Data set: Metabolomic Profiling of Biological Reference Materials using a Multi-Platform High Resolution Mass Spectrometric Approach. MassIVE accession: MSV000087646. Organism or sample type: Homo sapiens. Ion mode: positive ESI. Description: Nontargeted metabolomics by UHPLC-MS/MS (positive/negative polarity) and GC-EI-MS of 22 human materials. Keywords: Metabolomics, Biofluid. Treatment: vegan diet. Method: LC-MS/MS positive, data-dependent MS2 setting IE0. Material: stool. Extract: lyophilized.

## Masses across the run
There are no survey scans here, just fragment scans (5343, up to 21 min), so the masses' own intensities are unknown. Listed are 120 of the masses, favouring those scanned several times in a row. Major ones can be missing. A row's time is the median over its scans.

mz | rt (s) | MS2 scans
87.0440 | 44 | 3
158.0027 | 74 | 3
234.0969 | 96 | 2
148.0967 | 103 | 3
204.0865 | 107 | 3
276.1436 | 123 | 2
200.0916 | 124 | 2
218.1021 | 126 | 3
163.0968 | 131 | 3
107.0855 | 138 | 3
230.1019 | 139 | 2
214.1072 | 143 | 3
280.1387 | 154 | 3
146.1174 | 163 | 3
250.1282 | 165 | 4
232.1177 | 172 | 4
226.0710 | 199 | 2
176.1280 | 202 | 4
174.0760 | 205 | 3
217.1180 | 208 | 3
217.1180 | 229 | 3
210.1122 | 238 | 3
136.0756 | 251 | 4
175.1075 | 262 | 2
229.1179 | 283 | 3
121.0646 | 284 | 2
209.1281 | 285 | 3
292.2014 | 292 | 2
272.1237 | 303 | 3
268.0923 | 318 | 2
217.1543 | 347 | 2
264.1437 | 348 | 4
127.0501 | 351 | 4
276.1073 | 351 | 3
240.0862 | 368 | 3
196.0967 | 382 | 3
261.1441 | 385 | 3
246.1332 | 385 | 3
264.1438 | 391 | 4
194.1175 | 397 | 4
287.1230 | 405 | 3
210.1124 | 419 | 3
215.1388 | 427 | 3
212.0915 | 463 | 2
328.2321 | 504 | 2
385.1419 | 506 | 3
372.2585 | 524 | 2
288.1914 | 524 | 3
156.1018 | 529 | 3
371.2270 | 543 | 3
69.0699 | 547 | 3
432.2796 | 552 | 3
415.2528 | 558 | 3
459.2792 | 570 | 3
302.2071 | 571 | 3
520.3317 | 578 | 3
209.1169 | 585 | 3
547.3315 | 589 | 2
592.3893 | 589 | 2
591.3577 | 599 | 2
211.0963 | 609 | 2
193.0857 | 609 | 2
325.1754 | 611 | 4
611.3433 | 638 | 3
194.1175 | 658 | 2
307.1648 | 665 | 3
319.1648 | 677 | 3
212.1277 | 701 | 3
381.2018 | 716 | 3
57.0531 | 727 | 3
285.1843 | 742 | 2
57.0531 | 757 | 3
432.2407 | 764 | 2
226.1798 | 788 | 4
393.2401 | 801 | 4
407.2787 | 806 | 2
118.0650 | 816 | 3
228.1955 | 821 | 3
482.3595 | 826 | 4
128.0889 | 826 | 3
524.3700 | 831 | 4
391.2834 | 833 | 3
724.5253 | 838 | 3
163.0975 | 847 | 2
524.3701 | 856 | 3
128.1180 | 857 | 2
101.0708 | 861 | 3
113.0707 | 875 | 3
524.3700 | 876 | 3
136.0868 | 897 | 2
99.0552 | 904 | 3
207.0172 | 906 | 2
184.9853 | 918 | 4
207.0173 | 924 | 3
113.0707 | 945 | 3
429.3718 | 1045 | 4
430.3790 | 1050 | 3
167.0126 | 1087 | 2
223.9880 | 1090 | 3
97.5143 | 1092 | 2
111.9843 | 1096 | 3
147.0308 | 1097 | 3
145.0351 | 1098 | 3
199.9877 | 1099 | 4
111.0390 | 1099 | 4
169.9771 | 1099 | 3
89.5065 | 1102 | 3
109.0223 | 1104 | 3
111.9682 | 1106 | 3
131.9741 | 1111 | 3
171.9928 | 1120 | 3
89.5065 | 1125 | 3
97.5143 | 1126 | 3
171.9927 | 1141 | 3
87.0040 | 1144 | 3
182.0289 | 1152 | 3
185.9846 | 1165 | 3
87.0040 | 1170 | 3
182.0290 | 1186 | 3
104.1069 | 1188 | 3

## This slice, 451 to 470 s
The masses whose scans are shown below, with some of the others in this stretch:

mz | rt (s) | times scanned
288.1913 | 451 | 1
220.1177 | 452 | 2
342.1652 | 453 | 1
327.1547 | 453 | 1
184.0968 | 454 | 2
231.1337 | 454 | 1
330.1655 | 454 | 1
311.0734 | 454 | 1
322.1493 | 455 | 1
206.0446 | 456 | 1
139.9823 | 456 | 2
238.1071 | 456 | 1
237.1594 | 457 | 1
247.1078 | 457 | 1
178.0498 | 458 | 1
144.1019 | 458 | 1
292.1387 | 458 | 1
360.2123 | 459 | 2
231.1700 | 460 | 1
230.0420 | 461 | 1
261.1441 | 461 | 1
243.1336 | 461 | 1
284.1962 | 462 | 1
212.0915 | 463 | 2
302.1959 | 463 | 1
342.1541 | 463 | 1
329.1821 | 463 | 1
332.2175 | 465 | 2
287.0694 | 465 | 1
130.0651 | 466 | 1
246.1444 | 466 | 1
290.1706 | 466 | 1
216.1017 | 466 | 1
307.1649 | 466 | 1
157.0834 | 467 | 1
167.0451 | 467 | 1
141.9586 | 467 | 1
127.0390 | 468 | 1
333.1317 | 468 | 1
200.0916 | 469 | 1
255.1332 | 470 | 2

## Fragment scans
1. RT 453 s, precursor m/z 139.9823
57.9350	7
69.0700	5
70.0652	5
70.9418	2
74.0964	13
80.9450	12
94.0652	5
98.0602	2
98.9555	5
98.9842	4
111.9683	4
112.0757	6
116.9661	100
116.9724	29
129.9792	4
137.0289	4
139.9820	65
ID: Likely inorganic or metal-containing ion. A better scan would help confirm this.

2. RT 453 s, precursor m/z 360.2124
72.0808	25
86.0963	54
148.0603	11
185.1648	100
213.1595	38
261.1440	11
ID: C16H30N3O6+; most likely C16H29N3O6 as [M+H]+. No structure assigned. Class: Polypeptides.
Structure candidates for C16H29N3O6 [M+H]+, most likely first:
- Leu-Val-Glu, CC(C)CC(N)C(=O)NC(C(=O)NC(CCC(=O)O)C(=O)O)C(C)C, p=18%
- Ile-Val-Glu, CCC(C)C(N)C(=O)NC(C(=O)NC(CCC(=O)O)C(=O)O)C(C)C, p=9%
- Val-Leu-Glu, CC(C)CC(NC(=O)C(N)C(C)C)C(=O)NC(CCC(=O)O)C(=O)O, p=4%
- none of these, p=69%

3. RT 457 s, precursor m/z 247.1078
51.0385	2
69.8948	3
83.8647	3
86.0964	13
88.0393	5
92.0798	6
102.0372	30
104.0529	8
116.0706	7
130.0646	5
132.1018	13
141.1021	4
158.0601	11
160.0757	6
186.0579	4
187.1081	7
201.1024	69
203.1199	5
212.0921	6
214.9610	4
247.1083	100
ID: Losses from the precursor: CH2O2 to 201.1024. Best ion formula, uncertain: C13H15N2O3+.

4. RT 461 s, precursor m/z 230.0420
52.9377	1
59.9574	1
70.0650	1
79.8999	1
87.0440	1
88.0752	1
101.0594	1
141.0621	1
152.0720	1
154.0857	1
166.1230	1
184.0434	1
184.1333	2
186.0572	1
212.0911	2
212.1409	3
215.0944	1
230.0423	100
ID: Best ion formula, uncertain: C10H9NNaO4+. Another ion of the same compound would help confirm this.

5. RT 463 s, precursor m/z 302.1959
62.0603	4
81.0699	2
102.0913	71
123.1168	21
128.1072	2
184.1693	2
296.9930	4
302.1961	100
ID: Tentatively CC1(C)CC(OC(=O)CCC(=O)O)CC(C)(C)N1CCO (C15H27NO5, [M+H]+).
Structure candidates for C15H27NO5 [M+H]+, most likely first:
- CC1(C)CC(OC(=O)CCC(=O)O)CC(C)(C)N1CCO, p=65%
- CC1(C)CC(O)CC(C)(C)N1CCOC(=O)CCC(=O)O, p=5%
- CCON1C(C)(C)CC(OC(=O)CCC(=O)O)CC1(C)C, p=4%
- CC(O)N1C(C)(C)CC(OC(=O)CCC(=O)O)CC1(C)C, p=3%
- none of these, p=23%

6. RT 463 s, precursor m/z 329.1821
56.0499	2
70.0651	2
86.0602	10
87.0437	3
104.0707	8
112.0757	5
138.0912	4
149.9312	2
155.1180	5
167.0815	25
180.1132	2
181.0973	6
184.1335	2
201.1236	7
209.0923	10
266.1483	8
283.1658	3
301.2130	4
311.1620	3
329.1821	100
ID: Best ion formula, uncertain: C14H25N4O5+.

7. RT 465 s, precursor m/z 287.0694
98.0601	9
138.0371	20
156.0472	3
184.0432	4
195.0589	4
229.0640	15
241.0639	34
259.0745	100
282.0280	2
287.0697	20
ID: Losses from the precursor: CO to 259.0745, CH2O2 to 241.0639. C11H15N2O5S+; most likely C11H14N2O5S as [M+H]+. No structure assigned.

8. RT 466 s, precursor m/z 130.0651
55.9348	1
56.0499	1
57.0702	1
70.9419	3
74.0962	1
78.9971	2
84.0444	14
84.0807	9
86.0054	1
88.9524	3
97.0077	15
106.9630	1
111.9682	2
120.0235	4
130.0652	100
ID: Best ion formula, uncertain: C9H8N+.

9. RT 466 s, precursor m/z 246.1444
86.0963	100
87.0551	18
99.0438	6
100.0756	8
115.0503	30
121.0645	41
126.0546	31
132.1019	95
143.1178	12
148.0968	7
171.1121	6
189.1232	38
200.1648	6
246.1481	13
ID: Assigned ions: 189.1232 C8H17N2O3+, 132.1019 C6H14NO2+, 126.0546 C6H8NO2+, 121.0645 C8H9O+, 115.0503 C4H7N2O2+, 86.0963 C5H12N+. Tentatively Gly-Gly-Leu, CC(C)CC(NC(=O)CNC(=O)CN)C(=O)O or a related isomer (C10H19N3O4, [M+H]+). Class: Carboxylic acids and derivatives.

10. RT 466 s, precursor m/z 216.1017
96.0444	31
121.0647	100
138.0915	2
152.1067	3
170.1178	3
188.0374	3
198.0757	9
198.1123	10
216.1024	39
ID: Best ion formula, uncertain: C13H14NO2+.

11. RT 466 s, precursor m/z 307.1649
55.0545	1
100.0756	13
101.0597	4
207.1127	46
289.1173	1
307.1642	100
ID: Best ion formula, uncertain: C16H23N2O4+. The call may need more than this one scan.

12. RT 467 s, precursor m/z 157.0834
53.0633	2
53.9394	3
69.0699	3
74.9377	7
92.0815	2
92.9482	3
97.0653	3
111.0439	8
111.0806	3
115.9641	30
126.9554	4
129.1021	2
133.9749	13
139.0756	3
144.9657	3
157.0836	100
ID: Fragments with one fitting formula: 111.0439 C6H7O2+. No confident formula. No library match.

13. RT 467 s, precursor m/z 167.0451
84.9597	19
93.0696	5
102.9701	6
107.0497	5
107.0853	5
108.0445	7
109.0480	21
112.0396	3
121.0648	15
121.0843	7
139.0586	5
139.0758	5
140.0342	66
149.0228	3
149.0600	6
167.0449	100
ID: Losses from the precursor: HCN to 140.0342. C7H7N2O3+; most likely C7H6N2O3 as [M+H]+. No structure assigned. A better scan would help confirm this.
Structure candidates for C7H6N2O3 [M+H]+, most likely first:
- 6-carbamoylpyridine-2-carboxylic acid, NC(=O)c1cccc(C(=O)O)n1, p=14%
- none of these, p=86%

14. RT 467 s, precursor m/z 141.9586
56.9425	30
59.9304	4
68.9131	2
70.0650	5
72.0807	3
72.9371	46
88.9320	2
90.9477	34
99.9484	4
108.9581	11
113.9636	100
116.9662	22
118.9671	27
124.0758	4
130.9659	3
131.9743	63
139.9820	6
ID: Likely inorganic or metal-containing ion.

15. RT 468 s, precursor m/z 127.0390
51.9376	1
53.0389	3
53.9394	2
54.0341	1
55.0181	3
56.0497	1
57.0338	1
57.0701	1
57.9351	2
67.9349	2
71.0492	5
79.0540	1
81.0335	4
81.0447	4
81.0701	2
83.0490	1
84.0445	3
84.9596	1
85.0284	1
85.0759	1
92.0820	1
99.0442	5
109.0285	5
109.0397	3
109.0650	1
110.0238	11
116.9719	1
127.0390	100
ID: Losses from the precursor: H2O to 109.0285, CO to 99.0442, CH2O2 to 81.0335, C2H2O3 to 53.0389. Assigned ions: 109.0285 C6H5O2+, 71.0492 C4H7O+. The ion is C6H7O3+.

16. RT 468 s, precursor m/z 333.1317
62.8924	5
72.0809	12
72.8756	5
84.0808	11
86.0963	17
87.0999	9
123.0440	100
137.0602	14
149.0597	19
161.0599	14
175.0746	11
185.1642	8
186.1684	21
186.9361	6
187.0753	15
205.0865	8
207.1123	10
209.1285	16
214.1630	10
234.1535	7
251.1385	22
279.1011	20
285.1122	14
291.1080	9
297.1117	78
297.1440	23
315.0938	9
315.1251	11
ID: Losses from the precursor: 2 H2O to 297.1117, 3 H2O to 279.1011. Fragments with one fitting formula: 137.0602 C8H9O2+, 123.0440 C7H7O2+, 86.0963 C5H12N+, 84.0808 C5H10N+, 72.0809 C4H10N+. Commonly read as 86.0963 (leucine or isoleucine immonium), though other structures fit. No confident formula. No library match.

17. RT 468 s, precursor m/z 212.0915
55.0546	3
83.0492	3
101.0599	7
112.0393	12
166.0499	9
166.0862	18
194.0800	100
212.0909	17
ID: Losses from the precursor: H2O to 194.0800, CH2O2 to 166.0862. The ion is C10H14NO4+. May be an in-source fragment.

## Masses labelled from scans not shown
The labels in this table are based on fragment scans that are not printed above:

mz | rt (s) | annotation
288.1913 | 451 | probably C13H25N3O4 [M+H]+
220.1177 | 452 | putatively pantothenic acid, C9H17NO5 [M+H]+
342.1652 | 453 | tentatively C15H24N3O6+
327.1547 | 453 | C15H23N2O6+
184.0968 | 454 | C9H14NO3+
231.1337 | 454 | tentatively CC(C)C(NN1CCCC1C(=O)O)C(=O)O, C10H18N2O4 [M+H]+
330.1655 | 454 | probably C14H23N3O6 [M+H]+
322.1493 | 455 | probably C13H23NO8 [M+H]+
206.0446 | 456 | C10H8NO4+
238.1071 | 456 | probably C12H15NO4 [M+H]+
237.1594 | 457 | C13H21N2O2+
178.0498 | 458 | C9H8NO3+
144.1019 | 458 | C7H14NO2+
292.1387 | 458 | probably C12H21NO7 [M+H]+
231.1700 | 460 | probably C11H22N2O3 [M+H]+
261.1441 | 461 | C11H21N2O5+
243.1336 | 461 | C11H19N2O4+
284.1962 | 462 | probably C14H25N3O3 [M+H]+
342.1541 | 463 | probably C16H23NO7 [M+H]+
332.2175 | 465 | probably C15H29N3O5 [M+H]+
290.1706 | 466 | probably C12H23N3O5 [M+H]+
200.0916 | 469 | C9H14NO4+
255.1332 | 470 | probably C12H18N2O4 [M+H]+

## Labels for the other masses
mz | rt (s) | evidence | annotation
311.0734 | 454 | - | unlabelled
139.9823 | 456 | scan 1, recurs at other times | probably an inorganic or metal-containing ion (perhaps background, or a peak's tail)
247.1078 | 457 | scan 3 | tentatively C13H15N2O3+
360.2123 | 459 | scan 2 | probably C16H29N3O6 [M+H]+
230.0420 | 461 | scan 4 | tentatively C10H9NNaO4+
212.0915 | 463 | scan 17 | probably C10H14NO4+
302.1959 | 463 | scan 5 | tentatively CC1(C)CC(OC(=O)CCC(=O)O)CC(C)(C)N1CCO, C15H27NO5 [M+H]+, usually a lab contaminant
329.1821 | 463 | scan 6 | tentatively C14H25N4O5+
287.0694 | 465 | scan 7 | probably C11H14N2O5S [M+H]+
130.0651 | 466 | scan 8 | tentatively C9H8N+
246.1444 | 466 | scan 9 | tentatively Gly-Gly-Leu or an isomer, C10H19N3O4 [M+H]+
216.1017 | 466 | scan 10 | tentatively C13H14NO2+
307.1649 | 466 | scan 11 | tentatively C16H23N2O4+
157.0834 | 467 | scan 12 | unlabelled
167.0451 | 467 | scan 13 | probably C7H6N2O3 [M+H]+
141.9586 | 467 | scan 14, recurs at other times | probably an inorganic or metal-containing ion (perhaps background, or a peak's tail)
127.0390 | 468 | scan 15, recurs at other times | probably C6H7O3+ (perhaps background, or a peak's tail)
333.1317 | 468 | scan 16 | unlabelled